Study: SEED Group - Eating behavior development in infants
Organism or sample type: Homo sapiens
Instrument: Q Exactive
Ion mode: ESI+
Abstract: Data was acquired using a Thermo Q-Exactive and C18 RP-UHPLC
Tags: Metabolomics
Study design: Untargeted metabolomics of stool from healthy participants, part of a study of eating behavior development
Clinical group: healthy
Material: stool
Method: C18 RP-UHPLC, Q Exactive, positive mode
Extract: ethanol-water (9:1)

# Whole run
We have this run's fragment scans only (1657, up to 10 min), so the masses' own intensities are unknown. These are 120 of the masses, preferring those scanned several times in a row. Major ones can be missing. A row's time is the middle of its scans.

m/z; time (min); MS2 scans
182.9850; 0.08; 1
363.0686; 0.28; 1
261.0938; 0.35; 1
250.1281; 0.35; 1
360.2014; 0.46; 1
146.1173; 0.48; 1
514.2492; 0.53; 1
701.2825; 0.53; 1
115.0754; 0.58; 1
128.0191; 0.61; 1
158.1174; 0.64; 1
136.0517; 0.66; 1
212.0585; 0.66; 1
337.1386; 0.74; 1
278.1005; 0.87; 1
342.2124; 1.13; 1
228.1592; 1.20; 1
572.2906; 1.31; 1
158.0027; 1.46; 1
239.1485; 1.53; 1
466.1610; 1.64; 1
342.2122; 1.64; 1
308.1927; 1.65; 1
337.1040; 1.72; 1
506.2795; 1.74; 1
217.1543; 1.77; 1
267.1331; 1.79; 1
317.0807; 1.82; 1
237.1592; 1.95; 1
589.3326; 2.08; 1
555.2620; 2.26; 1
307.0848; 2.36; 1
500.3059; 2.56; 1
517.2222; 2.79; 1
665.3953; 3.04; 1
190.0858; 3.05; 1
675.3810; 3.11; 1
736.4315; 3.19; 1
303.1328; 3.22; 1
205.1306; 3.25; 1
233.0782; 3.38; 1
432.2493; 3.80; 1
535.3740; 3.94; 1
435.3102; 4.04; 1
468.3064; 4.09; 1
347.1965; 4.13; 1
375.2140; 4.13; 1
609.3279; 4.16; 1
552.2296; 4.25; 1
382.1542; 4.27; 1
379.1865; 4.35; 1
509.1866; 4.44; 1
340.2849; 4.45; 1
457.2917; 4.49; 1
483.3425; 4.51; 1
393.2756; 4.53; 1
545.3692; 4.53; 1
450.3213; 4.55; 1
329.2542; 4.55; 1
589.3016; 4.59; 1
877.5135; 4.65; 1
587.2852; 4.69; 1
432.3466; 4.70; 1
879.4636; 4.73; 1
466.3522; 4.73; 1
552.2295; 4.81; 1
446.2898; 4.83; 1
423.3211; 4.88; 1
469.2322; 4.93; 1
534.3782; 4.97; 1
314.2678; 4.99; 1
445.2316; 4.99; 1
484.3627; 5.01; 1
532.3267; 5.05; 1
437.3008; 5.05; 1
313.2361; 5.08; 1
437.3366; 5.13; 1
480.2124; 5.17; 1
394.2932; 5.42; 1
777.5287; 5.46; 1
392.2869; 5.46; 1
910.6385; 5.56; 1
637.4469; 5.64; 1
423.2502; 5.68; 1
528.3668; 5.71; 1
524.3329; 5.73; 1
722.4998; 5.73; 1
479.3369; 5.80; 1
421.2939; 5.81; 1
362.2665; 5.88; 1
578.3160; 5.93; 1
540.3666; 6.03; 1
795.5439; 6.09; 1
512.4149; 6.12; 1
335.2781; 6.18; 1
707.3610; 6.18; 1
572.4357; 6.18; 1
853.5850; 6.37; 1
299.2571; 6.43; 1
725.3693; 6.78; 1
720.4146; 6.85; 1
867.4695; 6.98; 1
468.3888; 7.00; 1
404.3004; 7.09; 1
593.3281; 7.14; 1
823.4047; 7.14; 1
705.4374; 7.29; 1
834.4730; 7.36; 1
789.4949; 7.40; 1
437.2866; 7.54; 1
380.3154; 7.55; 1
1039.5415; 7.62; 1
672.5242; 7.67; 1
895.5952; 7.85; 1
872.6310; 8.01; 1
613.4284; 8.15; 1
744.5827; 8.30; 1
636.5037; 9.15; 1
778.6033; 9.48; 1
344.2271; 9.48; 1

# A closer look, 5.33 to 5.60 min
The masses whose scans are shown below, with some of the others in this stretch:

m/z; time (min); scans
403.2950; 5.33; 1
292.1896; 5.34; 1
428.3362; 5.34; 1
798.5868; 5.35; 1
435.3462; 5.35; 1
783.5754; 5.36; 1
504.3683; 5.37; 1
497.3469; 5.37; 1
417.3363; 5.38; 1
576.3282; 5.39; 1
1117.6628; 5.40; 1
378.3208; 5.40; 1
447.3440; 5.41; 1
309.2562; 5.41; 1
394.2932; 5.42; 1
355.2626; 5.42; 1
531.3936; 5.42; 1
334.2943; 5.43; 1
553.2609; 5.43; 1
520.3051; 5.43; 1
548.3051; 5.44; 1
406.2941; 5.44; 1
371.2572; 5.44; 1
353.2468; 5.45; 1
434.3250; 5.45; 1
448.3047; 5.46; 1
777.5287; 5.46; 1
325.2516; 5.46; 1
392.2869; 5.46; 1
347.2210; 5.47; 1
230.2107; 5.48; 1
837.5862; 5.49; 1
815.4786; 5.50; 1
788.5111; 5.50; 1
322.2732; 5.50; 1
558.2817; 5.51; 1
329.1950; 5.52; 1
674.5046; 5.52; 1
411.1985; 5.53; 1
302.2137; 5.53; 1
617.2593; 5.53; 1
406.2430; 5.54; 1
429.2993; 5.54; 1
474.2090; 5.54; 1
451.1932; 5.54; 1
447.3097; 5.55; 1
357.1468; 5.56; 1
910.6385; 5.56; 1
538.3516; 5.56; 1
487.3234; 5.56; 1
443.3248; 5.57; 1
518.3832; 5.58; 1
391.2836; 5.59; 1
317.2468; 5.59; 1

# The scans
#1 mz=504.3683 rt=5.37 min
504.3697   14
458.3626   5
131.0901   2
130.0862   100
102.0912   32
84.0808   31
Best ion formula, uncertain: C30H50NO5+. (p = 0.85).
Annotated peaks:
84.0808 = C5H10N+
102.0912 = C5H12NO+
130.0862 = C6H12NO2+
458.3626 = C29H48NO3+
504.3697 = C30H50NO5+ precursor

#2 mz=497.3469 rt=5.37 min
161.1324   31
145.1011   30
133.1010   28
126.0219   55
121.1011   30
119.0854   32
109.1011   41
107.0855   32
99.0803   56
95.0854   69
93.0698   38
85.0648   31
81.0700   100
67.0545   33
The ion is C28H49O7+. This ion alone may not settle the call. (p = 0.93).
Annotated peaks:
67.0545 = C5H7+
81.0700 = C6H9+
85.0648 = C5H9O+
93.0698 = C7H9+
95.0854 = C7H11+
99.0803 = C6H11O+
107.0855 = C8H11+
109.1011 = C8H13+
119.0854 = C9H11+
133.1010 = C10H13+
145.1011 = C11H13+
161.1324 = C12H17+

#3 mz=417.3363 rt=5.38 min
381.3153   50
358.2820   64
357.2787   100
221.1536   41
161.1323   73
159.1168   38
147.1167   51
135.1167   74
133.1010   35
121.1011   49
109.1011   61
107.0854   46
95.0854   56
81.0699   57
The ion is C27H45O3+. (p = 0.99).
Annotated peaks:
81.0699 = C6H9+
95.0854 = C7H11+
107.0854 = C8H11+
109.1011 = C8H13+
133.1010 = C10H13+
135.1167 = C10H15+
147.1167 = C11H15+
159.1168 = C12H15+
161.1323 = C12H17+
221.1536 = C14H21O2+
357.2787 = C24H37O2+
381.3153 = C27H41O+

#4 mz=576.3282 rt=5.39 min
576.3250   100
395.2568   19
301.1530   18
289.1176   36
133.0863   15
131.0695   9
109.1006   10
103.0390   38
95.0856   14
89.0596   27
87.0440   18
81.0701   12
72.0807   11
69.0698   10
Fragments with one fitting formula: 133.0863 C6H13O3+, 109.1006 C8H13+, 103.0390 C4H7O3+, 95.0856 C7H11+, 89.0596 C4H9O2+, 87.0440 C4H7O2+, 81.0701 C6H9+, 72.0807 C4H10N+, 69.0698 C5H9+. Formula candidates: C26H52NNaO9P+ 0.10; C30H46N3O8+ 0.08.

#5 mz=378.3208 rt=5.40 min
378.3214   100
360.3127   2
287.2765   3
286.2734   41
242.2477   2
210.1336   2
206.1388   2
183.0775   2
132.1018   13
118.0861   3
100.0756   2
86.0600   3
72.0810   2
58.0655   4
The ion is C20H44NO5+. (p = 0.97).
Annotated peaks:
58.0655 = C3H8N+
72.0810 = C4H10N+
86.0600 = C4H8NO+
100.0756 = C5H10NO+
118.0861 = C5H12NO2+
132.1018 = C6H14NO2+
210.1336 = C8H20NO5+
242.2477 = C15H32NO+
286.2734 = C17H36NO2+
378.3214 = C20H44NO5+ precursor

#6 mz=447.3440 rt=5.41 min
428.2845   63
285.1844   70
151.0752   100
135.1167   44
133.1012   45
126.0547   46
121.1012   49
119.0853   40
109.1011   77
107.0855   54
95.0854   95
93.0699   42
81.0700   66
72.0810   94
Best ion formula, uncertain: C28H47O4+. A better scan would help confirm this. (p = 0.83).
Annotated peaks:
81.0700 = C6H9+
93.0699 = C7H9+
95.0854 = C7H11+
107.0855 = C8H11+
109.1011 = C8H13+
119.0853 = C9H11+
133.1012 = C10H13+
135.1167 = C10H15+
151.0752 = C9H11O2+

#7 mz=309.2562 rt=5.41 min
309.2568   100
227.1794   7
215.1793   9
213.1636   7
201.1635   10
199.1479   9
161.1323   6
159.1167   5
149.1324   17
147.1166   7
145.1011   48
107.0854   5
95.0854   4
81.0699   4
The ion is C23H33+. Possibly formed in the source. (p = 0.97).
Annotated peaks:
81.0699 = C6H9+
95.0854 = C7H11+
107.0854 = C8H11+
145.1011 = C11H13+
147.1166 = C11H15+
149.1324 = C11H17+
159.1167 = C12H15+
161.1323 = C12H17+
199.1479 = C15H19+
201.1635 = C15H21+
213.1636 = C16H21+
215.1793 = C16H23+
227.1794 = C17H23+
309.2568 = C23H33+ precursor

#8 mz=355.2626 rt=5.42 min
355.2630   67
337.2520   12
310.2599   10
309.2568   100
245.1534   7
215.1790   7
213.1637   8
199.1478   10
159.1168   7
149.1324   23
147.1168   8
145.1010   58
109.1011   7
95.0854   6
The ion is C24H35O2+. (p = 1.00). Likely class: Steroids and steroid derivatives.
Annotated peaks:
95.0854 = C7H11+
109.1011 = C8H13+
145.1010 = C11H13+
147.1168 = C11H15+
149.1324 = C11H17+
159.1168 = C12H15+
199.1478 = C15H19+
213.1637 = C16H21+
215.1790 = C16H23+
245.1534 = C16H21O2+
309.2568 = C23H33+
337.2520 = C24H33O+
355.2630 = C24H35O2+ precursor

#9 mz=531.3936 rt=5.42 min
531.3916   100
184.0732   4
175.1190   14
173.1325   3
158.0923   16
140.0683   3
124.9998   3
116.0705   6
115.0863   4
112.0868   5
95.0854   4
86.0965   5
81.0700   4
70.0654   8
Fragments with one fitting formula: 173.1325 C13H17+, 116.0705 C5H10NO2+, 115.0863 C5H11N2O+, 112.0868 C5H10N3+, 95.0854 C7H11+, 86.0965 C5H12N+, 81.0700 C6H9+, 70.0654 C4H8N+. Formula candidates: C27H55N4O4S+ 0.29.

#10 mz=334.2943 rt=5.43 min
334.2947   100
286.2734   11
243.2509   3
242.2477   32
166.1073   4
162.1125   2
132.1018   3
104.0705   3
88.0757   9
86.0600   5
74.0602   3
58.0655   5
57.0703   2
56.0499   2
The ion is C18H40NO4+. (p = 0.99). Likely class: Organonitrogen compounds.
Annotated peaks:
56.0499 = C3H6N+
57.0703 = C4H9+
58.0655 = C3H8N+
74.0602 = C3H8NO+
86.0600 = C4H8NO+
88.0757 = C4H10NO+
104.0705 = C4H10NO2+
132.1018 = C6H14NO2+
162.1125 = C7H16NO3+
166.1073 = C6H16NO4+
242.2477 = C15H32NO+
286.2734 = C17H36NO2+
334.2947 = C18H40NO4+ precursor

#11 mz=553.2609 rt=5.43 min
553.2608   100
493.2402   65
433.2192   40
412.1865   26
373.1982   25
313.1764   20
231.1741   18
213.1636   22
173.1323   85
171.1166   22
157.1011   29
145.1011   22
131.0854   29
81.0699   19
C26H42NaO11+; most likely C26H42O11 as [M+Na]+. No structure assigned. (p = 0.93).
Annotated peaks:
81.0699 = C6H9+
131.0854 = C10H11+
145.1011 = C11H13+
157.1011 = C12H13+
171.1166 = C13H15+
173.1323 = C13H17+
213.1636 = C16H21+
231.1741 = C16H23O+
313.1764 = C18H26NaO3+
373.1982 = C20H30NaO5+
412.1865 = C24H28O6+•
433.2192 = C22H34NaO7+
493.2402 = C24H38NaO9+
553.2608 = C26H42NaO11+ precursor

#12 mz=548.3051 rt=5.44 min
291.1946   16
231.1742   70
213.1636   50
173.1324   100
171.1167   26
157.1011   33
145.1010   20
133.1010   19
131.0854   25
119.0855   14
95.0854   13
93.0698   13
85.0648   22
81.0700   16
Appears at about the same time as scan 11, and together they fit one molecule, C26H42O11, as [M+Na]+ there and [M+NH4]+ here. That would make the ion C26H46NO11+.
Annotated peaks:
81.0700 = C6H9+
85.0648 = C5H9O+
93.0698 = C7H9+
95.0854 = C7H11+
119.0855 = C9H11+
131.0854 = C10H11+
133.1010 = C10H13+
145.1010 = C11H13+
157.1011 = C12H13+
171.1167 = C13H15+
173.1324 = C13H17+
213.1636 = C16H21+
231.1742 = C16H23O+
291.1946 = C18H27O3+

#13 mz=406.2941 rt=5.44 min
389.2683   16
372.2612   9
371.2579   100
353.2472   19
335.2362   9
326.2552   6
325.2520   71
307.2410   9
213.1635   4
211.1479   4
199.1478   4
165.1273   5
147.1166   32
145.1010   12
The ion is C24H40NO4+. (p = 1.00). Likely class: Steroids and steroid derivatives.
Annotated peaks:
145.1010 = C11H13+
147.1166 = C11H15+
165.1273 = C11H17O+
199.1478 = C15H19+
211.1479 = C16H19+
213.1635 = C16H21+
307.2410 = C23H31+
325.2520 = C23H33O+
335.2362 = C24H31O+
353.2472 = C24H33O2+
371.2579 = C24H35O3+
389.2683 = C24H37O4+

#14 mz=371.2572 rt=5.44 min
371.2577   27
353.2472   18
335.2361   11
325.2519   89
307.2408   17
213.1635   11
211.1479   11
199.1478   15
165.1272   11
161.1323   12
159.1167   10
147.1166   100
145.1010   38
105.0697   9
The ion is C24H35O3+. (p = 1.00). Likely class: Steroids and steroid derivatives.
Annotated peaks:
105.0697 = C8H9+
145.1010 = C11H13+
147.1166 = C11H15+
159.1167 = C12H15+
161.1323 = C12H17+
165.1272 = C11H17O+
199.1478 = C15H19+
211.1479 = C16H19+
213.1635 = C16H21+
307.2408 = C23H31+
325.2519 = C23H33O+
335.2361 = C24H31O+
353.2472 = C24H33O2+
371.2577 = C24H35O3+ precursor

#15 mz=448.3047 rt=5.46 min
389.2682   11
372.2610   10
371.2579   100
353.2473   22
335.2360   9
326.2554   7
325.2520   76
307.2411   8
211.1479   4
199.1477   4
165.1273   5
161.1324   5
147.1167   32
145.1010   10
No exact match. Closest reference: 6-acetyloxy-7-ethenyl-1,4a,7-trimethyl-3,4,4b,5,6,8,10,10a-octahydro-2H-phenanthrene-1-carboxylic acid, C=CC1(C)CC2=CCC3C(C)(C(=O)O)CCCC3(C)C2CC1OC(C)=O ([M+NH4]+ 378.2639), shifted by +70.0419 (+C4H6O). Likely C26H38O5, observed as [M+NH4]+. The scaffold is a hypothesis.
Annotated peaks:
145.1010 = C11H13+
147.1167 = C11H15+
161.1324 = C12H17+
165.1273 = C11H17O+
199.1477 = C15H19+
325.2520 = C23H33O+
353.2473 = C24H33O2+
371.2579 = C24H35O3+

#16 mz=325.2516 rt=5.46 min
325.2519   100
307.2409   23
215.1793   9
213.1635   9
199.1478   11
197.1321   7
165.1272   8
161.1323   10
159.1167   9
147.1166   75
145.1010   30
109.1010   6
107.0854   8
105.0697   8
The ion is C23H33O+. (p = 0.99).
Annotated peaks:
105.0697 = C8H9+
107.0854 = C8H11+
109.1010 = C8H13+
145.1010 = C11H13+
147.1166 = C11H15+
159.1167 = C12H15+
161.1323 = C12H17+
165.1272 = C11H17O+
197.1321 = C15H17+
199.1478 = C15H19+
213.1635 = C16H21+
215.1793 = C16H23+
307.2409 = C23H31+
325.2519 = C23H33O+ precursor

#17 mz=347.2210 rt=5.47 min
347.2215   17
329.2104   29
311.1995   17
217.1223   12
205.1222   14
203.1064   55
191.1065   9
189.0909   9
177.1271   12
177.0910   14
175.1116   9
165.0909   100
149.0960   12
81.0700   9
C21H31O4+; most likely C21H30O4 as [M+H]+. No structure assigned. (p = 0.96).
Annotated peaks:
81.0700 = C6H9+
149.0960 = C10H13O+
165.0909 = C10H13O2+
175.1116 = C12H15O+
177.0910 = C11H13O2+
177.1271 = C12H17O+
189.0909 = C12H13O2+
191.1065 = C12H15O2+
203.1064 = C13H15O2+
205.1222 = C13H17O2+
217.1223 = C14H17O2+
311.1995 = C21H27O2+
329.2104 = C21H29O3+
347.2215 = C21H31O4+ precursor
Candidates for C21H30O4 [M+H]+, with the chance of each:
Cc1c(C)c2c(c(C)c1O)C=CC(C)(CCCC(C)CCC(=O)O)O2 (in silico) 13%
none of these 87%

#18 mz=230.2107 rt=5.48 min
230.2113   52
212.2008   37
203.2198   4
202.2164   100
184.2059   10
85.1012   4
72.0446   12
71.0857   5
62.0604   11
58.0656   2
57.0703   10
C13H28NO2+; most likely C13H27NO2 as [M+H]+. No structure assigned. (p = 0.96).
Annotated peaks:
57.0703 = C4H9+
62.0604 = C2H8NO+
71.0857 = C5H11+
72.0446 = C3H6NO+
85.1012 = C6H13+
184.2059 = C12H26N+
202.2164 = C12H28NO+
212.2008 = C13H26NO+
230.2113 = C13H28NO2+ precursor

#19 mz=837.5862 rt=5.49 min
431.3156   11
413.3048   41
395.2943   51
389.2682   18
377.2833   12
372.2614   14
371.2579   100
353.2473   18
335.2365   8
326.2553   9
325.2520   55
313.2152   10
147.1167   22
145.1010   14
C51H81O9+; most likely C51H80O9 as [M+H]+. No structure assigned. (p = 0.70).
Annotated peaks:
145.1010 = C11H13+
147.1167 = C11H15+
313.2152 = C21H29O2+
325.2520 = C23H33O+
335.2365 = C24H31O+
353.2473 = C24H33O2+
371.2579 = C24H35O3+
377.2833 = C27H37O+
389.2682 = C24H37O4+
395.2943 = C27H39O2+
413.3048 = C27H41O3+
431.3156 = C27H43O4+

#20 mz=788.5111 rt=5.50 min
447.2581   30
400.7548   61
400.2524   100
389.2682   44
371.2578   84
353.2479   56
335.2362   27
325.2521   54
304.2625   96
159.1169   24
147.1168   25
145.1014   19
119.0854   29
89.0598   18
Fragments with one fitting formula: 159.1169 C12H15+, 147.1168 C11H15+, 145.1014 C11H13+, 119.0854 C9H11+, 89.0598 C4H9O2+.

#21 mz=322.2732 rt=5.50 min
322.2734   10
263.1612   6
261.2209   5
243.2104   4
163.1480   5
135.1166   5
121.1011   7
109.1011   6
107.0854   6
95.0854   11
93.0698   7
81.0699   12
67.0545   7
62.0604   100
Tentatively the lipid NAE 18:3 (C20H35NO2, [M+H]+). (p = 0.98).
Annotated peaks:
62.0604 = C2H8NO+
67.0545 = C5H7+
81.0699 = C6H9+
93.0698 = C7H9+
95.0854 = C7H11+
107.0854 = C8H11+
109.1011 = C8H13+
135.1166 = C10H15+
163.1480 = C12H19+
243.2104 = C18H27+
261.2209 = C18H29O+
322.2734 = C20H36NO2+ precursor

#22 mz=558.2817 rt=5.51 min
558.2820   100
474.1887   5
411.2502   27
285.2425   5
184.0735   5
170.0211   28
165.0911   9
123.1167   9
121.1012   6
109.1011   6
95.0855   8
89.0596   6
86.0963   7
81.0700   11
Formula candidates: C27H45NO9P+ 0.50. Top candidate: [M+H]+ of C27H44NO9P. If C27H45NO9P+: assigned ions: 474.1887 C21H33NO9P+, 411.2502 C19H40O7P+, 285.2425 C17H33O3+, 184.0735 C5H15NO4P+, 170.0211 C3H9NO5P+, 165.0911 C10H13O2+, 123.1167 C9H15+, 109.1011 C8H13+, 95.0855 C7H11+, 89.0596 C4H9O2+, 86.0963 C5H12N+, 81.0700 C6H9+.

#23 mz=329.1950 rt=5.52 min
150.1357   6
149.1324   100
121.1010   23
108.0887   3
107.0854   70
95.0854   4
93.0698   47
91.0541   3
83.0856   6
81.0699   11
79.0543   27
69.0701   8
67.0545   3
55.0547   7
C17H29O6+; most likely C17H28O6 as [M+H]+. No structure assigned. (p = 0.88). Likely class: Carboxylic acids and derivatives.
Annotated peaks:
55.0547 = C4H7+
69.0701 = C5H9+
79.0543 = C6H7+
81.0699 = C6H9+
83.0856 = C6H11+
93.0698 = C7H9+
95.0854 = C7H11+
107.0854 = C8H11+
149.1324 = C11H17+

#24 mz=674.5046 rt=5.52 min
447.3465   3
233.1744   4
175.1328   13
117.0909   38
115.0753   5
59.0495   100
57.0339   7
[M+NH4]+ of C33H68O12: PPG (11), CC(O)COC(C)COC(C)COC(C)COC(C)COC(C)COC(C)COC(C)COC(C)COC(C)COC(C)CO. (p = 0.94). Likely class: Organooxygen compounds.
Annotated peaks:
57.0339 = C3H5O+
59.0495 = C3H7O+
115.0753 = C6H11O2+
117.0909 = C6H13O2+
175.1328 = C9H19O3+
233.1744 = C12H25O4+
Candidates for C33H68O12 [M+NH4]+, with the chance of each:
PPG (11), CC(O)COC(C)COC(C)COC(C)COC(C)COC(C)COC(C)COC(C)COC(C)COC(C)COC(C)CO 94%
none of these 6%

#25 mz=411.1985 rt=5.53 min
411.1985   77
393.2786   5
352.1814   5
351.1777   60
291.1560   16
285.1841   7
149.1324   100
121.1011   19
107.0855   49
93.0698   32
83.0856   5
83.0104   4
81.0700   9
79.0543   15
C19H32NaO8+; most likely C19H32O8 as [M+Na]+. No structure assigned. (p = 0.98). Likely class: Carboxylic acids and derivatives.
Annotated peaks:
79.0543 = C6H7+
81.0700 = C6H9+
83.0104 = C2H4NaO2+
83.0856 = C6H11+
93.0698 = C7H9+
107.0855 = C8H11+
149.1324 = C11H17+
291.1560 = C15H24NaO4+
351.1777 = C17H28NaO6+
411.1985 = C19H32NaO8+ precursor

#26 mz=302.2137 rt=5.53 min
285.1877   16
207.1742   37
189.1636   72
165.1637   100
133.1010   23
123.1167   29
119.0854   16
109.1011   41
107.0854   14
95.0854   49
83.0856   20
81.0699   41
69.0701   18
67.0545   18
Best ion formula, uncertain: C16H32NO2S+. (p = 0.81).
Annotated peaks:
67.0545 = C5H7+
69.0701 = C5H9+
81.0699 = C6H9+
83.0856 = C6H11+
95.0854 = C7H11+
107.0854 = C8H11+
109.1011 = C8H13+
119.0854 = C9H11+
123.1167 = C9H15+
133.1010 = C10H13+
165.1637 = C12H21+
189.1636 = C14H21+
207.1742 = C14H23O+
285.1877 = C16H29O2S+

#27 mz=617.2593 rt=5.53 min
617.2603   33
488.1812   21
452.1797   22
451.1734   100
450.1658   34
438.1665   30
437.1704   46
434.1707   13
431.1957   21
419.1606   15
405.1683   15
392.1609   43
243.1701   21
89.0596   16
Fragments with one fitting formula: 89.0596 C4H9O2+. Formula candidates: C33H37N4O8+ 0.14.

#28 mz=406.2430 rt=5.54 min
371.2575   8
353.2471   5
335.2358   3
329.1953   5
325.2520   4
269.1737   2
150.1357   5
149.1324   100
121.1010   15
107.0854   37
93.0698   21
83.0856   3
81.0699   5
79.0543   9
Comes out with scan 25, and the two masses fit one molecule, C19H32O8, as [M+Na]+ there and [M+NH4]+ here. The ion is then C19H36NO8+.
Annotated peaks:
79.0543 = C6H7+
81.0699 = C6H9+
93.0698 = C7H9+
107.0854 = C8H11+
149.1324 = C11H17+
329.1953 = C17H29O6+

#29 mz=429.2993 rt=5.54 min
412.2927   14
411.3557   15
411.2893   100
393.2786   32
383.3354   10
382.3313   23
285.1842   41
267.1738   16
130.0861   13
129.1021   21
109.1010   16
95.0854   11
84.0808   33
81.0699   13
Mass differences fit H2O to 411.2893, 2 H2O to 393.2786. Fragments with one fitting formula: 130.0861 C6H12NO2+, 109.1010 C8H13+, 95.0854 C7H11+, 84.0808 C5H10N+, 81.0699 C6H9+.

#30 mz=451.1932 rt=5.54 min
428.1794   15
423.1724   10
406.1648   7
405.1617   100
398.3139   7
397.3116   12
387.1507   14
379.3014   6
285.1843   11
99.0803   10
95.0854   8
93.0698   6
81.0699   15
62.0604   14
Fragments with one fitting formula: 99.0803 C6H11O+, 95.0854 C7H11+, 93.0698 C7H9+, 81.0699 C6H9+, 62.0604 C2H8NO+.

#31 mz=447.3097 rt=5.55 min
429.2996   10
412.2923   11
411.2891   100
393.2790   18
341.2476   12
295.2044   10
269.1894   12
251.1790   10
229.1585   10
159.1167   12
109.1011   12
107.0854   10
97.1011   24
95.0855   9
The ion is C27H43O5+. (p = 0.99). Likely class: Steroids and steroid derivatives.
Annotated peaks:
95.0855 = C7H11+
97.1011 = C7H13+
107.0854 = C8H11+
109.1011 = C8H13+
159.1167 = C12H15+
229.1585 = C16H21O+
269.1894 = C19H25O+
341.2476 = C23H33O2+
393.2790 = C27H37O2+
411.2891 = C27H39O3+
429.2996 = C27H41O4+

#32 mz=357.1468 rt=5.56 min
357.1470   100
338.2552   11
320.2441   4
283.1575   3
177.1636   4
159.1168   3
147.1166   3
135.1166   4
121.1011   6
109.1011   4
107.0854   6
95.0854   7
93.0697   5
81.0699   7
Fragments with one fitting formula: 159.1168 C12H15+, 147.1166 C11H15+, 135.1166 C10H15+, 109.1011 C8H13+, 107.0854 C8H11+, 95.0854 C7H11+, 93.0697 C7H9+, 81.0699 C6H9+.

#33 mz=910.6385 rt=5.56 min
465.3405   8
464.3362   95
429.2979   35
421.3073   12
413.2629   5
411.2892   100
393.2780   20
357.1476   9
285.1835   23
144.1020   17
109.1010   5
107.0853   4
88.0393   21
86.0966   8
Best ion formula, uncertain: C54H88NO10+. This ion alone may not settle the call. (p = 0.90).
Annotated peaks:
86.0966 = C5H12N+
88.0393 = C3H6NO2+
107.0853 = C8H11+
109.1010 = C8H13+
144.1020 = C7H14NO2+
285.1835 = C19H25O2+
357.1476 = C24H21O3+
393.2780 = C27H37O2+
411.2892 = C27H39O3+
429.2979 = C27H41O4+
464.3362 = C27H46NO5+

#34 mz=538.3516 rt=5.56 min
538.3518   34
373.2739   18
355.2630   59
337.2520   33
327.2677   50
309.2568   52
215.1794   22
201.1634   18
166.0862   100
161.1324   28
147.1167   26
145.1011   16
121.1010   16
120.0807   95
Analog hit: a known compound | CC(CCC(=O)O)C1CCC2C3C(O)CC4CC(NC(Cc5ccccc5)C(=O)O)CCC4(C)C3CCC12C | [M+H]+ | delta -2.0157 | -H2. So [M+H]+ of C33H47NO5. Probably two fewer hydrogens (one more ring or double bond); the site is not known. The link is tentative.
Annotated peaks:
120.0807 = C8H10N+
145.1011 = C11H13+
147.1167 = C11H15+
161.1324 = C12H17+
166.0862 = C9H12NO2+
201.1634 = C15H21+
215.1794 = C16H23+
309.2568 = C23H33+
337.2520 = C24H33O+
355.2630 = C24H35O2+
538.3518 = C33H48NO5+ precursor

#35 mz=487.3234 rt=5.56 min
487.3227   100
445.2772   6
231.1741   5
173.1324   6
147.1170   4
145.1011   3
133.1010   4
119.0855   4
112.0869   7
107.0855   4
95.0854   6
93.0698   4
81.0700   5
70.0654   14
Formula only (level 4): C28H40F2N4O, [M+H]+.
Annotated peaks:
70.0654 = C4H8N+
81.0700 = C6H9+
93.0698 = C7H9+
95.0854 = C7H11+
107.0855 = C8H11+
112.0869 = C5H10N3+
119.0855 = C9H11+
133.1010 = C10H13+
145.1011 = C11H13+
173.1324 = C13H17+
231.1741 = C16H23O+
445.2772 = C25H35F2N4O+
487.3227 = C28H41F2N4O+ precursor

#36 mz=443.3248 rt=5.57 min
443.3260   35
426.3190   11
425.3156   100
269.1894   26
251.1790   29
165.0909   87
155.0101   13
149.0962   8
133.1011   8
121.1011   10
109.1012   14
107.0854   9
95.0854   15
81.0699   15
C27H43N2O3+; most likely C27H42N2O3 as [M+H]+. No structure assigned. (p = 0.70).
Annotated peaks:
81.0699 = C6H9+
95.0854 = C7H11+
107.0854 = C8H11+
109.1012 = C8H13+
133.1011 = C10H13+
149.0962 = C10H13O+
165.0909 = C10H13O2+
251.1790 = C19H23+
269.1894 = C19H25O+
425.3156 = C27H41N2O2+
443.3260 = C27H43N2O3+ precursor

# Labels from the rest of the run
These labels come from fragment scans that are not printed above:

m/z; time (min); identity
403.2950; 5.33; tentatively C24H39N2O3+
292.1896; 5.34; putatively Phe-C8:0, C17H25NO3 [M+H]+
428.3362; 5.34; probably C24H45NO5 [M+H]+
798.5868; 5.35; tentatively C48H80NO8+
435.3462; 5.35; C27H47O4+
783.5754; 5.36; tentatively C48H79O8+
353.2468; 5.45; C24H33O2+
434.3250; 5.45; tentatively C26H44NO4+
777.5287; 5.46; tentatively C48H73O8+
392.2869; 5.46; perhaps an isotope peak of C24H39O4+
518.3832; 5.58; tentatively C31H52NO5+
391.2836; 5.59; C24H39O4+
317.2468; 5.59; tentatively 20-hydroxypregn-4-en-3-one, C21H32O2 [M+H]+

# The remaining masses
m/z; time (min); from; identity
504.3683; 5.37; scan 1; tentatively C30H50NO5+
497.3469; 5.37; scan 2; probably C28H49O7+
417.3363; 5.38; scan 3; C27H45O3+
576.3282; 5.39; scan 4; unknown
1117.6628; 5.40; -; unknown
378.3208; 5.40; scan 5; C20H44NO5+
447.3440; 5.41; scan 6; tentatively C28H47O4+
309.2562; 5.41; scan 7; probably C23H33+
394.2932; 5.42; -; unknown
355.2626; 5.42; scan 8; C24H35O2+
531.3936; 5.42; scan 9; unknown
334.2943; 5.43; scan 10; C18H40NO4+
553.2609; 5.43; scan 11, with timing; probably [M+Na]+ of the molecule that gives 548.3051 (C26H42O11)
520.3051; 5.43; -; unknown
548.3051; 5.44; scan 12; probably C26H42O11 [M+NH4]+
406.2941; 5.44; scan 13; C24H40NO4+
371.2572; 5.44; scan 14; C24H35O3+
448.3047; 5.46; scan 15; probably C26H38O5 [M+NH4]+
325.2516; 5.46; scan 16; C23H33O+
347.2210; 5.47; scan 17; probably C21H30O4 [M+H]+
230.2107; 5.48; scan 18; probably C13H27NO2 [M+H]+
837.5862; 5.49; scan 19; probably C51H80O9 [M+H]+
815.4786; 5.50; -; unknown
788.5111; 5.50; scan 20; unknown
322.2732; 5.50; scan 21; tentatively NAE 18:3, C20H35NO2 [M+H]+
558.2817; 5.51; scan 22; unknown
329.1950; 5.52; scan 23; probably C17H28O6 [M+H]+
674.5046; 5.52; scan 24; PPG (11), C33H68O12 [M+NH4]+, usually a lab contaminant
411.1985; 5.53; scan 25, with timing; probably [M+Na]+ of the molecule that gives 406.2430 (C19H32O8)
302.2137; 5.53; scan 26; tentatively C16H32NO2S+
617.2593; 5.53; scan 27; unknown
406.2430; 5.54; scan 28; probably C19H32O8 [M+NH4]+
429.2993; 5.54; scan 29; unknown
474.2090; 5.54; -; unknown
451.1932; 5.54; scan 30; unknown
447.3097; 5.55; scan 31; C27H43O5+
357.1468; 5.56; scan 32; unknown
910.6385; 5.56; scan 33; tentatively C54H88NO10+
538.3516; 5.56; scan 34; probably C33H47NO5 [M+H]+
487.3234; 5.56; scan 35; probably C28H40F2N4O [M+H]+
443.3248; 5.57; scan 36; probably C27H42N2O3 [M+H]+

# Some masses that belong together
- At 5.44 min, 2 masses probably come from one molecule, C26H42O11: 548.3051 [M+NH4]+ and 553.2609 [M+Na]+.
- At 5.54 min, 2 masses probably come from one molecule, C19H32O8: 406.2430 [M+NH4]+ and 411.1985 [M+Na]+.